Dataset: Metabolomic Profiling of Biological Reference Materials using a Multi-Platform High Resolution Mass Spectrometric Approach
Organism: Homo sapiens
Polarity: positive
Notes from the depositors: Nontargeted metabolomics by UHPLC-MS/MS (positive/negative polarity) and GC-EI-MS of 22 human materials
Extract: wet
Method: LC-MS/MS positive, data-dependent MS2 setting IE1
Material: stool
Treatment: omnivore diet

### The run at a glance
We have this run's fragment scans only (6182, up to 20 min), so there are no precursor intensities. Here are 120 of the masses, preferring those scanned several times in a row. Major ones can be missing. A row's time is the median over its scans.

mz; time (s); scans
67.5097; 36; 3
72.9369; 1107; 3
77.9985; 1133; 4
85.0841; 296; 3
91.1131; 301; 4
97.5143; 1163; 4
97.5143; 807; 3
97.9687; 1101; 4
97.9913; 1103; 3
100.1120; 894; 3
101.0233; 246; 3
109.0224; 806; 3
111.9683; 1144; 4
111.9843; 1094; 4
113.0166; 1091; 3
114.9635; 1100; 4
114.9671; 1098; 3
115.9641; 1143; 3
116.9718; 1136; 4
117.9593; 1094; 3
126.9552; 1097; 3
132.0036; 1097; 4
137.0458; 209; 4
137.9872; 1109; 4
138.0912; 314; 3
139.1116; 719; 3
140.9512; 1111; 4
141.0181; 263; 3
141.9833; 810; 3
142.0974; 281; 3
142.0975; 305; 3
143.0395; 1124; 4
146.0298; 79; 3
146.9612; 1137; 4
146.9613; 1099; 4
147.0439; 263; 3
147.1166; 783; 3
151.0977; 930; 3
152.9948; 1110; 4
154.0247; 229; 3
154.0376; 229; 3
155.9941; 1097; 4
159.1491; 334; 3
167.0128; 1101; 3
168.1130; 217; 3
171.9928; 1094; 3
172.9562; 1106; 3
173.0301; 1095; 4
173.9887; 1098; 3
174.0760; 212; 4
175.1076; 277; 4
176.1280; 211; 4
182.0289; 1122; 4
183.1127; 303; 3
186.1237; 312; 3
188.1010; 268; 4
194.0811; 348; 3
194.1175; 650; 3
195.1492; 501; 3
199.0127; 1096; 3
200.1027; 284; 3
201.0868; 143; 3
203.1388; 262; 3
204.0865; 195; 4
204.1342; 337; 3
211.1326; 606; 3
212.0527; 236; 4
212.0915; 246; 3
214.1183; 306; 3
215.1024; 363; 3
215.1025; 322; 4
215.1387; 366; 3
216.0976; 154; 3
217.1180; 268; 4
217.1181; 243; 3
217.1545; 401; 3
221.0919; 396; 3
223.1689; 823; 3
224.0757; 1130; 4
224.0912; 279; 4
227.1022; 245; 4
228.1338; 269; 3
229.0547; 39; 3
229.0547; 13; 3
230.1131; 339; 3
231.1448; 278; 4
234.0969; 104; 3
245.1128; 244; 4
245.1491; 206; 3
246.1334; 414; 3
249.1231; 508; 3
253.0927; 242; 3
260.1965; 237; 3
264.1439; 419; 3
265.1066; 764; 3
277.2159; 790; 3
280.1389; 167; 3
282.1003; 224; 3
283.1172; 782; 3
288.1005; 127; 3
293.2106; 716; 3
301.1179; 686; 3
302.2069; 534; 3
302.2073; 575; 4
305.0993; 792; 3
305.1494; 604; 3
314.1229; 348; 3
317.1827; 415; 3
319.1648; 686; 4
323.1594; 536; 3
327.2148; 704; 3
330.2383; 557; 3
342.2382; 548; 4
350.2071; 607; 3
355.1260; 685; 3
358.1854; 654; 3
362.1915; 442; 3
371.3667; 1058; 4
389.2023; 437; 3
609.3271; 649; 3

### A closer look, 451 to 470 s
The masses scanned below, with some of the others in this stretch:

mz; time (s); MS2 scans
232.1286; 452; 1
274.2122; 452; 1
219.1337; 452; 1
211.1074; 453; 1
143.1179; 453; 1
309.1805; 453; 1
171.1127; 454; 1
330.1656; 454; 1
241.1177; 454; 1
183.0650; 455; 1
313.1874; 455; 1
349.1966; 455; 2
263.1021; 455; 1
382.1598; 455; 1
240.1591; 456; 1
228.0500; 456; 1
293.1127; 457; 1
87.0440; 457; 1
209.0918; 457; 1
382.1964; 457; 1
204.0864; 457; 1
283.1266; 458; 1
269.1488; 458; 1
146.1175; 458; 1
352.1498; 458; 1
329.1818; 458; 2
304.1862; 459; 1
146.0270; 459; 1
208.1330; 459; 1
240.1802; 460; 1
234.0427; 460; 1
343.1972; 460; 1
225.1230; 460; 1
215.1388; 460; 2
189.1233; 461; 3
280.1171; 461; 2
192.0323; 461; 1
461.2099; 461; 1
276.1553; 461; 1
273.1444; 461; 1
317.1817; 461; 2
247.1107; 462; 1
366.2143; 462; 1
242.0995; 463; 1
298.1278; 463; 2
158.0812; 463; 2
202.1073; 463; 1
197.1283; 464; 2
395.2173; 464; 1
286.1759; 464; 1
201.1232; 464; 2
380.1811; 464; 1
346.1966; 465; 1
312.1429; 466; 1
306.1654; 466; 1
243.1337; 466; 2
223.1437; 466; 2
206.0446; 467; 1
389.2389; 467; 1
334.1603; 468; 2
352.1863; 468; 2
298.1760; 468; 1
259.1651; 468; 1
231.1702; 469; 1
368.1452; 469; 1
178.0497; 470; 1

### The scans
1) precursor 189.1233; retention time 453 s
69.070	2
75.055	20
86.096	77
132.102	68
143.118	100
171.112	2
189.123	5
C8H17N2O3+; most likely C8H16N2O3 as [M+H]+. No structure assigned. Likely class: Carboxylic acids and derivatives.
Possible structures for C8H16N2O3 [M+H]+ (probability):
  Gly-Ile, CCC(C)C(NC(=O)CN)C(=O)O (15%)
  Gly-Leu, CC(C)CC(NC(=O)CN)C(=O)O (12%)
  something else (73%)
Assigned peaks:
  75.055: C2H7N2O+
  86.096: C5H12N+
  132.102: C6H14NO2+
  143.118: C7H15N2O+
  189.123: C8H17N2O3+ (precursor)

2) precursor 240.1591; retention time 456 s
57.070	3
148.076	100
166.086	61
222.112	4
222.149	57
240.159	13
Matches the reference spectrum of Salbutamol. Formula C13H21NO3, ion [M+H]+, structure CC(C)(C)NCC(O)c1ccc(O)c(CO)c1.
Assigned peaks:
  57.070: C4H9+ from *C(C)(C)C
  166.086: C9H12NO2+
  222.149: C13H20NO2+
  240.159: C13H22NO3+ (precursor)

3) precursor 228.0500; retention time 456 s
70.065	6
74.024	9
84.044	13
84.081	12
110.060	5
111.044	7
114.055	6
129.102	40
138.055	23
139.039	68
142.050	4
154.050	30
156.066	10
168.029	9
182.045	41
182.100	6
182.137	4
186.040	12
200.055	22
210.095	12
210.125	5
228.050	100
C9H10NO6+; most likely C9H9NO6 as [M+H]+. No structure assigned.
Assigned peaks:
  74.024: C2H4NO2+
  84.044: C4H6NO+
  110.060: C6H8NO+
  111.044: C6H7O2+
  114.055: C5H8NO2+
  138.055: C7H8NO2+
  139.039: C7H7O3+
  142.050: C6H8NO3+
  154.050: C7H8NO3+
  156.066: C7H10NO3+
  168.029: C7H6NO4+
  182.045: C8H8NO4+
  186.040: C7H8NO5+
  200.055: C8H10NO5+
  228.050: C9H10NO6+ (precursor)

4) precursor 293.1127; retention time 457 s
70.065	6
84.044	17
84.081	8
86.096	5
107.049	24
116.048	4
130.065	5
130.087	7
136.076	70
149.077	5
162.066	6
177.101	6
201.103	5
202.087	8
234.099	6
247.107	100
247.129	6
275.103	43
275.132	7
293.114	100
C14H17N2O5+; most likely C14H16N2O5 as [M+H]+. No structure assigned.
Possible structures (probability):
  O=C(O)CCC1NC(=O)C(Cc2ccc(O)cc2)NC1=O as [M+H]+ (in silico) (16%)
  alpha-Glutamyl-Tyrosine, NC(CCC(=O)O)C(=O)NC(Cc1ccc(O)cc1)C(=O)O as [M+H-H2O]+ (5%)
  something else (79%)
Assigned peaks:
  70.065: C4H8N+
  84.044: C4H6NO+
  84.081: C5H10N+
  86.096: C5H12N+
  107.049: C7H7O+
  130.065: C9H8N+
  130.087: C6H12NO2+
  136.076: C8H10NO+
  202.087: C12H12NO2+
  247.107: C13H15N2O3+
  275.103: C14H15N2O4+
  293.114: C14H17N2O5+ (precursor)

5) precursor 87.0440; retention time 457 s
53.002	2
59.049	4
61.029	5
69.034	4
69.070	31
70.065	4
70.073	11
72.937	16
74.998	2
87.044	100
Losses from the precursor: H2O to 69.034, CO to 59.049. Small ions: 69.034 C4H5O+, 61.029 C2H5O2+, 59.049 C3H7O+.

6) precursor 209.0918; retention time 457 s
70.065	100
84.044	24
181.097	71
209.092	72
The ion is C10H13N2O3+. Likely class: Carboxylic acids and derivatives.
Possible structures (probability):
  1,7-diazatricyclo[7.3.0.03,7]dodecane-2,6,8-trione, O=C1C2CCC(=O)N2C(=O)C2CCCN12 as [M+H]+ (21%)
  Cyclo(Pro-Glu), O=C(O)CCC1NC(=O)C2CCCN2C1=O as [M+H-H2O]+ (10%)
  PyroGlu-Pro, O=C1CCC(C(=O)N2CCCC2C(=O)O)N1 as [M+H-H2O]+ (6%)
  something else (63%)
Assigned peaks:
  70.065: C4H8N+
  84.044: C4H6NO+
  181.097: C9H13N2O2+
  209.092: C10H13N2O3+ (precursor)

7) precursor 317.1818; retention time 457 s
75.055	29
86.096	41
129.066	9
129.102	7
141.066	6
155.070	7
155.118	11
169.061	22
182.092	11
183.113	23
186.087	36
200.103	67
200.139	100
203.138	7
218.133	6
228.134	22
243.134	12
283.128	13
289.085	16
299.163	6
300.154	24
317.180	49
C13H25N4O5+; most likely C13H24N4O5 as [M+H]+. No structure assigned.
Assigned peaks:
  75.055: C2H7N2O+
  86.096: C5H12N+
  129.066: C5H9N2O2+
  129.102: C6H13N2O+
  141.066: C6H9N2O2+
  155.070: C8H11O3+
  155.118: C8H15N2O+
  169.061: C7H9N2O3+
  182.092: C8H12N3O2+
  183.113: C9H15N2O2+
  186.087: C7H12N3O3+
  200.103: C8H14N3O3+
  200.139: C9H18N3O2+
  203.138: C9H19N2O3+
  228.134: C10H18N3O3+
  243.134: C11H19N2O4+
  300.154: C13H22N3O5+
  317.180: C13H25N4O5+ (precursor)

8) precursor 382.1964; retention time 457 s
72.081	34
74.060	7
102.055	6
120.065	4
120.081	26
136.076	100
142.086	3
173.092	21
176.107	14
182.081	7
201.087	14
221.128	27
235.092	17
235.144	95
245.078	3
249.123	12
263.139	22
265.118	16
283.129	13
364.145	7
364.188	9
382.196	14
C18H28N3O6+; most likely C18H27N3O6 as [M+H]+. No structure assigned.
Assigned peaks:
  72.081: C4H10N+
  74.060: C3H8NO+
  102.055: C4H8NO2+
  120.081: C8H10N+
  136.076: C8H10NO+
  173.092: C7H13N2O3+
  176.107: C11H14NO+
  182.081: C9H12NO3+
  201.087: C8H13N2O4+
  221.128: C12H17N2O2+
  235.092: C8H15N2O6+
  235.144: C13H19N2O2+
  249.123: C13H17N2O3+
  263.139: C14H19N2O3+
  265.118: C13H17N2O4+
  283.129: C13H19N2O5+
  382.196: C18H28N3O6+ (precursor)

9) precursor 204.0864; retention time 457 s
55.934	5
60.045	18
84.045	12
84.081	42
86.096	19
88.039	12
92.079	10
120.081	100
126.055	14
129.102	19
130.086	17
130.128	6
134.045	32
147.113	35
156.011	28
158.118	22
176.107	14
C8H14NO5+; most likely C8H13NO5 as [M+H]+. No structure assigned.

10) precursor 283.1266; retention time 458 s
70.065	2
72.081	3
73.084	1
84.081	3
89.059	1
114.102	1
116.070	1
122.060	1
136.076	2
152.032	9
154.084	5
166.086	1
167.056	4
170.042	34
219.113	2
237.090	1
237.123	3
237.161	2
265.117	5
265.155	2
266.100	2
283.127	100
C11H20N2NaO5+; most likely C11H20N2O5 as [M+Na]+. No structure assigned. Likely class: Carboxylic acids and derivatives.
Possible structures for C11H20N2O5 [M+Na]+ (probability):
  gamma-Glutamylleucine, CC(C)CC(NC(=O)CCC(N)C(=O)O)C(=O)O (13%)
  gamma-Glu-Ile, CCC(C)C(NC(=O)CCC(N)C(=O)O)C(=O)O (5%)
  Leu-Glu, CC(C)CC(N)C(=O)NC(CCC(=O)O)C(=O)O (4%)
  Glu-Leu, CC(C)CC(NC(=O)C(N)CCC(=O)O)C(=O)O (3%)
  something else (75%)
Assigned peaks:
  70.065: C4H8N+
  72.081: C4H10N+
  84.081: C5H10N+
  136.076: C8H10NO+
  152.032: C5H7NNaO3+
  154.084: C6H13NNaO2+
  166.086: C9H12NO2+
  170.042: C5H9NNaO4+
  265.117: C11H18N2NaO4+
  266.100: C11H17NNaO5+
  283.127: C11H20N2NaO5+ (precursor)

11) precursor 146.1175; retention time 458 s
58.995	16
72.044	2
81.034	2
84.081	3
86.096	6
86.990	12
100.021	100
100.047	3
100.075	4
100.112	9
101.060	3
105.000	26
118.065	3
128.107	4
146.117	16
The ion is C7H16NO2+. Much of the strong signal is not assigned to this ion.

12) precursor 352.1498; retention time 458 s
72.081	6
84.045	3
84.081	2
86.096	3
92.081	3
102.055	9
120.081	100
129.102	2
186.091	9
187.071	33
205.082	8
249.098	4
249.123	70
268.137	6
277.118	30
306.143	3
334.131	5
[M+H]+ of C16H21N3O6; probably Phe-Glu-Gly, NC(Cc1ccccc1)C(=O)NC(CCC(=O)O)C(=O)NCC(=O)O or a near isomer. Likely class: Polypeptides.
Assigned peaks:
  72.081: C4H10N+
  102.055: C4H8NO2+
  120.081: C8H10N+
  186.091: C12H12NO+
  187.071: C7H11N2O4+
  205.082: C7H13N2O5+
  249.123: C13H17N2O3+
  277.118: C14H17N2O4+

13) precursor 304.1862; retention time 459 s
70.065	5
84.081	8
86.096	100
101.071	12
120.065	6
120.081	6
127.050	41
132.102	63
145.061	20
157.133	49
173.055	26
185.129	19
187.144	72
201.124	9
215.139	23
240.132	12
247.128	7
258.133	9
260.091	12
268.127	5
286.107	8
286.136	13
C13H26N3O5+; most likely C13H25N3O5 as [M+H]+. No structure assigned. Likely class: Polypeptides.
Possible structures for C13H25N3O5 [M+H]+ (probability):
  Ile-Ala-Thr, CCC(C)C(N)C(=O)NC(C)C(=O)NC(C(=O)O)C(C)O (23%)
  Ile-Thr-Ala, CCC(C)C(N)C(=O)NC(C(=O)NC(C)C(=O)O)C(C)O (4%)
  something else (73%)
Assigned peaks:
  70.065: C4H8N+
  84.081: C5H10N+
  86.096: C5H12N+
  101.071: C4H9N2O+
  120.065: C4H10NO3+
  120.081: C8H10N+
  127.050: C5H7N2O2+
  132.102: C6H14NO2+
  145.061: C5H9N2O3+
  157.133: C8H17N2O+
  173.055: C6H9N2O4+
  185.129: C9H17N2O2+
  187.144: C9H19N2O2+
  201.124: C9H17N2O3+
  215.139: C10H19N2O3+
  247.128: C10H19N2O5+
  258.133: C12H20NO5+

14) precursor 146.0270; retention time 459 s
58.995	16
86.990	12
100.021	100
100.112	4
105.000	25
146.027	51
The ion is C5H8NO2S+. Likely class: Carboxylic acids and derivatives. Possibly formed in the source.
Assigned peaks:
  58.995: C2H3S+
  86.990: C3H3OS+
  100.021: C4H6NS+
  105.000: C3H5O2S+
  146.027: C5H8NO2S+ (precursor)

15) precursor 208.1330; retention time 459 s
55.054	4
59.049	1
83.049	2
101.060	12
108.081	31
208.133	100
The ion is C12H18NO2+.
Assigned peaks:
  55.054: C4H7+
  83.049: C5H7O+
  101.060: C5H9O2+
  108.081: C7H10N+
  208.133: C12H18NO2+ (precursor)

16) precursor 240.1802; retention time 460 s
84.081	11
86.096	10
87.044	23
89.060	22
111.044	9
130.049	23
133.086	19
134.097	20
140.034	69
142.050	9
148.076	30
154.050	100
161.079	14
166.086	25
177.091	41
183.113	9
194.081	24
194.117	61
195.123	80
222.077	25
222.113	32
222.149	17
The ion is C10H26NO5+. This scan alone may not settle the call. Much of the strong signal is not assigned to this ion.

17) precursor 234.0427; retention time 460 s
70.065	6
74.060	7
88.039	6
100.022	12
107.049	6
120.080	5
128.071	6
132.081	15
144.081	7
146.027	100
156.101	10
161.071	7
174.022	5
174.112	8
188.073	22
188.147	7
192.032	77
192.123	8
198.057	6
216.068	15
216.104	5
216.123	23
C8H12NO5S+; most likely C8H11NO5S as [M+H]+. No structure assigned. Likely class: Carboxylic acids and derivatives.
Assigned peaks:
  70.065: C4H8N+
  74.060: C3H8NO+
  88.039: C3H6NO2+
  100.022: C4H6NS+
  107.049: C7H7O+
  120.080: C8H10N+
  128.071: C6H10NO2+
  146.027: C5H8NO2S+
  174.022: C6H8NO3S+
  192.032: C6H10NO4S+

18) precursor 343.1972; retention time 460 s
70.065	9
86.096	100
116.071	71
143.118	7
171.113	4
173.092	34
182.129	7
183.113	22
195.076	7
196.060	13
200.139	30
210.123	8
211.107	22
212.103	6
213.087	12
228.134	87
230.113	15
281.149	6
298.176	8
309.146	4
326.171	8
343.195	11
[M+H]+ of C15H26N4O5; a weak lead is Leu-Asn-Pro, CC(C)CC(N)C(=O)NC(CC(N)=O)C(=O)N1CCCC1C(=O)O or something close to it.
Assigned peaks:
  70.065: C4H8N+
  86.096: C5H12N+
  116.071: C5H10NO2+
  143.118: C7H15N2O+
  173.092: C7H13N2O3+
  182.129: C9H16N3O+
  183.113: C9H15N2O2+
  195.076: C9H11N2O3+
  196.060: C9H10NO4+
  200.139: C9H18N3O2+
  210.123: C10H16N3O2+
  211.107: C10H15N2O3+
  212.103: C9H14N3O3+
  213.087: C9H13N2O4+
  228.134: C10H18N3O3+
  230.113: C9H16N3O4+
  281.149: C14H21N2O4+
  298.176: C14H24N3O4+
  326.171: C15H24N3O5+
  343.195: C15H27N4O5+ (precursor)

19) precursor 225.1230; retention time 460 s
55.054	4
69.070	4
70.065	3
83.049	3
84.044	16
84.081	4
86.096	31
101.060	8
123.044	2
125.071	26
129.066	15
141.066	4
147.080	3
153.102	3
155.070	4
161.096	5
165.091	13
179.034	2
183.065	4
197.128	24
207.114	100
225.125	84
Tentative formulas, best first: C11H17N2O3+, score 0.94. The first would be C11H16N2O3 as [M+H]+. Under C11H17N2O3+: assigned ions: 207.114 C11H15N2O2+, 197.128 C10H17N2O2+, 165.091 C10H13O2+, 129.066 C5H9N2O2+, 125.071 C6H9N2O+, 101.060 C5H9O2+, 86.096 C5H12N+, 84.081 C5H10N+, 84.044 C4H6NO+. Losses from the precursor: H2O to 207.114, CO to 197.128.

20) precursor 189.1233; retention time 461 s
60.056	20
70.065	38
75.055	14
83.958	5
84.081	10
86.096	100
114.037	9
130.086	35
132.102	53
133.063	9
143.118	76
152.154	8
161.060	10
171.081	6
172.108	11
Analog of Gly-Val (CC(C)C(N=C(O)CN)C(=O)O); mass difference +14.0157, +CH2. Formula C8H16N2O3, [M+H]+. The formula is firmer than the structure.
Assigned peaks:
  70.065: C4H8N+
  84.081: C5H10N+
  86.096: C5H12N+
  130.086: C6H12NO2+
  132.102: C6H14NO2+
  143.118: C7H15N2O+

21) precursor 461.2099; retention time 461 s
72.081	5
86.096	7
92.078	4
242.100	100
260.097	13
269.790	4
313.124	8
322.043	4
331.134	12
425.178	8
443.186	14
[2M+Na]+ of C9H17NO5, probably pantothenic acid, CC(C)(CO)C(O)C(=O)NCCC(=O)O. This ion alone may not settle the call.
Assigned peaks:
  72.081: C4H10N+
  86.096: C5H12N+
  242.100: C9H17NNaO5+
  260.097: C7H18NO9+
  313.124: C10H21N2O9+
  331.134: C10H23N2O10+

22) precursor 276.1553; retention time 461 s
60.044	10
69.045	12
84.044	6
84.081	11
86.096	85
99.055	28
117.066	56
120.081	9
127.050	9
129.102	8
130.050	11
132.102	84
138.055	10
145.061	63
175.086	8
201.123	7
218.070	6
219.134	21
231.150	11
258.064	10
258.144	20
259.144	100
C11H22N3O5+; most likely C11H21N3O5 as [M+H]+. No structure assigned. Likely class: Carboxylic acids and derivatives.
Possible structures for C11H21N3O5 [M+H]+ (probability):
  Gly-Ser-Leu, CC(C)CC(NC(=O)C(CO)NC(=O)CN)C(=O)O (41%)
  Gly-Ser-Ile, CCC(C)C(NC(=O)C(CO)NC(=O)CN)C(=O)O (6%)
  something else (53%)
Assigned peaks:
  60.044: C2H6NO+
  69.045: C3H5N2+
  84.044: C4H6NO+
  84.081: C5H10N+
  86.096: C5H12N+
  99.055: C4H7N2O+
  117.066: C4H9N2O2+
  120.081: C8H10N+
  127.050: C5H7N2O2+
  129.102: C6H13N2O+
  130.050: C5H8NO3+
  132.102: C6H14NO2+
  138.055: C7H8NO2+
  145.061: C5H9N2O3+
  175.086: C10H11N2O+
  201.123: C9H17N2O3+
  219.134: C9H19N2O4+
  258.144: C11H20N3O4+

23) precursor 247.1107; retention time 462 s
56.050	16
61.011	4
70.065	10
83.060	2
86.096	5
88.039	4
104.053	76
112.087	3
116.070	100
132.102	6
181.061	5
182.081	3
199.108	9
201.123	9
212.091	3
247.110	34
[M+H]+ of C10H18N2O3S; probably Methionylproline, CSCCC(N)C(=O)N1CCCC1C(=O)O or a near isomer. Likely class: Carboxylic acids and derivatives.
Assigned peaks:
  56.050: C3H6N+
  70.065: C4H8N+
  86.096: C5H12N+
  104.053: C4H10NS+
  116.070: C5H10NO2+
  132.102: C6H14NO2+
  199.108: C9H15N2O3+
  201.123: C9H17N2O3+
  247.110: C10H19N2O3S+ (precursor)

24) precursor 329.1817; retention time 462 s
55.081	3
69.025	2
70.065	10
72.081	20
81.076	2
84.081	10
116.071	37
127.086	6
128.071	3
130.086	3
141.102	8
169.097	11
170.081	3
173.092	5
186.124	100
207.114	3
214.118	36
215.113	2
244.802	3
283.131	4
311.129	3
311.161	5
[M+H]+ of C14H24N4O5; a weak lead is Asn-Val-Pro, CC(C)C(NC(=O)C(N)CC(N)=O)C(=O)N1CCCC1C(=O)O or something close to it. Likely class: Carboxylic acids and derivatives.
Assigned peaks:
  70.065: C4H8N+
  72.081: C4H10N+
  84.081: C5H10N+
  116.071: C5H10NO2+
  127.086: C6H11N2O+
  141.102: C7H13N2O+
  169.097: C8H13N2O2+
  173.092: C7H13N2O3+
  186.124: C8H16N3O2+
  214.118: C9H16N3O3+

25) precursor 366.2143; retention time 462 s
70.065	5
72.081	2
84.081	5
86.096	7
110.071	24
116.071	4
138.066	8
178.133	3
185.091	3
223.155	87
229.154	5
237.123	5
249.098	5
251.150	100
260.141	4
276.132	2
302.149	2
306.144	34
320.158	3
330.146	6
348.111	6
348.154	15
C17H28N5O4+; most likely C17H27N5O4 as [M+H]+. No structure assigned. Likely class: Carboxylic acids and derivatives.
Possible structures for C17H27N5O4 [M+H]+ (probability):
  CCC(C)C(NC(=O)C(N)Cc1cnc[nH]1)C(=O)N1CCCC1C(=O)O (17%)
  CC(C)CC(NC(=O)C(N)Cc1cnc[nH]1)C(=O)N1CCCC1C(=O)O (16%)
  something else (67%)
Assigned peaks:
  70.065: C4H8N+
  84.081: C5H10N+
  86.096: C5H12N+
  110.071: C5H8N3+
  138.066: C6H8N3O+
  223.155: C11H19N4O+
  229.154: C11H21N2O3+
  237.123: C12H17N2O3+
  249.098: C11H13N4O3+
  251.150: C12H19N4O2+
  306.144: C15H20N3O4+

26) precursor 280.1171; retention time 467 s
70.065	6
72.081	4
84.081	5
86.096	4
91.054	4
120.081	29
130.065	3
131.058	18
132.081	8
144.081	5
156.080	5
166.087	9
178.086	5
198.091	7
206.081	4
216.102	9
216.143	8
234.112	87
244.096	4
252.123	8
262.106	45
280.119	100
The ion is C14H18NO5+.
Assigned peaks:
  70.065: C4H8N+
  72.081: C4H10N+
  84.081: C5H10N+
  86.096: C5H12N+
  91.054: C7H7+
  120.081: C8H10N+
  132.081: C9H10N+
  144.081: C10H10N+
  156.080: C11H10N+
  166.087: C9H12NO2+
  178.086: C10H12NO2+
  198.091: C13H12NO+
  206.081: C11H12NO3+
  216.102: C13H14NO2+
  234.112: C13H16NO3+
  244.096: C14H14NO3+
  252.123: C13H18NO4+
  262.106: C14H16NO4+
  280.119: C14H18NO5+ (precursor)

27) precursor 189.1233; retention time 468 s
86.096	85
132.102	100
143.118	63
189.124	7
The ion is C8H17N2O3+. Likely class: Carboxylic acids and derivatives.
Assigned peaks:
  86.096: C5H12N+
  132.102: C6H14NO2+
  143.118: C7H15N2O+
  189.124: C8H17N2O3+ (precursor)

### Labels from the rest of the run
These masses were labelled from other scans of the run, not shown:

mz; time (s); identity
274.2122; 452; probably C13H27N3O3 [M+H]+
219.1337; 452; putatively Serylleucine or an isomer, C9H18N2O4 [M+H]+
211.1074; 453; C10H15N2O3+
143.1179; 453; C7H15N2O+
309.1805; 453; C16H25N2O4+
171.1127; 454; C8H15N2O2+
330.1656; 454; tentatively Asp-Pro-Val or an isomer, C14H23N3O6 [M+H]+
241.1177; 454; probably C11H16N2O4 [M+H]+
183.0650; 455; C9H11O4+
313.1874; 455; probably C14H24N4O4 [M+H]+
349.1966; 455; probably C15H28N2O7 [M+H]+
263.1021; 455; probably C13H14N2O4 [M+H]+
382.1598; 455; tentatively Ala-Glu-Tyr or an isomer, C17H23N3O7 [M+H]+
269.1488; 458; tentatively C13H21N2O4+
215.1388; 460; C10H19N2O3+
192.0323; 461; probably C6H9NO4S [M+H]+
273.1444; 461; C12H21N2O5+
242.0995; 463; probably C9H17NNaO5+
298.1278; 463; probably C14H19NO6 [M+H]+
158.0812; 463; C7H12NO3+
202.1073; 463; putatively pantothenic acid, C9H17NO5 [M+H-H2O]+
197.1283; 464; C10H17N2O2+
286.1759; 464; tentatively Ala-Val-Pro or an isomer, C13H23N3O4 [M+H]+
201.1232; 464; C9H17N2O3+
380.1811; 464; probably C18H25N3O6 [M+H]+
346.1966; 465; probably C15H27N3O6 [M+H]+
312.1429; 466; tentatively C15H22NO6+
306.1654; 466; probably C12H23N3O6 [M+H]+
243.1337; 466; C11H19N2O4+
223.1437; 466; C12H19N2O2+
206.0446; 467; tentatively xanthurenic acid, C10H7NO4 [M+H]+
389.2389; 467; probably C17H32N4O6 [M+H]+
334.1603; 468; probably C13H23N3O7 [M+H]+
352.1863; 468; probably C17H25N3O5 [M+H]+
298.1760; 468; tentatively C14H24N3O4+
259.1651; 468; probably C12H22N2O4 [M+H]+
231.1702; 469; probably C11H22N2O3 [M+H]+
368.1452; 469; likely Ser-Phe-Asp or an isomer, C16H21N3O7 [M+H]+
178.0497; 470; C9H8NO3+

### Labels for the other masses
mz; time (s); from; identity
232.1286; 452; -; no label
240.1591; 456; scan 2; putatively Salbutamol, C13H21NO3 [M+H]+
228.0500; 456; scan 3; probably C9H9NO6 [M+H]+
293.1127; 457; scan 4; probably C14H16N2O5 [M+H]+
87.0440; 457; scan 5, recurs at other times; no label (perhaps background, or a peak's tail)
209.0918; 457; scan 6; C10H13N2O3+
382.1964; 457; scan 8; probably C18H27N3O6 [M+H]+
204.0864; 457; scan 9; probably C8H13NO5 [M+H]+
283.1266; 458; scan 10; probably C11H20N2O5 [M+Na]+
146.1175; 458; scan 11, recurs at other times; probably C7H16NO2+ (the spectrum may be mixed) (perhaps background, or a peak's tail)
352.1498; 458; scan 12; likely Phe-Glu-Gly or an isomer, C16H21N3O6 [M+H]+
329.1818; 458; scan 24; tentatively Asn-Val-Pro or an isomer, C14H24N4O5 [M+H]+
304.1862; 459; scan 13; probably C13H25N3O5 [M+H]+
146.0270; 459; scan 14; C5H8NO2S+
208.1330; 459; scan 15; C12H18NO2+
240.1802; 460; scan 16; probably C10H26NO5+ (the spectrum may be mixed)
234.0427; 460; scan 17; probably C8H11NO5S [M+H]+
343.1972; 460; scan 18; tentatively Leu-Asn-Pro or an isomer, C15H26N4O5 [M+H]+
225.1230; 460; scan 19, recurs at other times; no label (perhaps background, or a peak's tail)
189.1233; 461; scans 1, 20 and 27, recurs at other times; probably C8H16N2O3 [M+H]+ (perhaps background, or a peak's tail)
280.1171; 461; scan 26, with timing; probably [M+H-H2O]+ of the molecule that gives 298.1278 (C14H19NO6)
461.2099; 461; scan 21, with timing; probably [2M+Na]+ of the molecule that gives 202.1073 (putatively pantothenic acid)
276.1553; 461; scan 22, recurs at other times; probably C11H21N3O5 [M+H]+ (perhaps background, or a peak's tail)
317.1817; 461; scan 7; probably C13H24N4O5 [M+H]+
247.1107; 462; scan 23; likely Methionylproline or an isomer, C10H18N2O3S [M+H]+
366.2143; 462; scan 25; probably C17H27N5O4 [M+H]+
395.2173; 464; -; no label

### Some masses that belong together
- At 463 s, 2 masses probably come from one molecule, C14H19NO6: 298.1278 [M+H]+ and 280.1171 [M+H-H2O]+.
- At 463 s, 2 masses probably come from one molecule, putatively pantothenic acid (C9H17NO5): 202.1073 [M+H-H2O]+ and 461.2099 [2M+Na]+.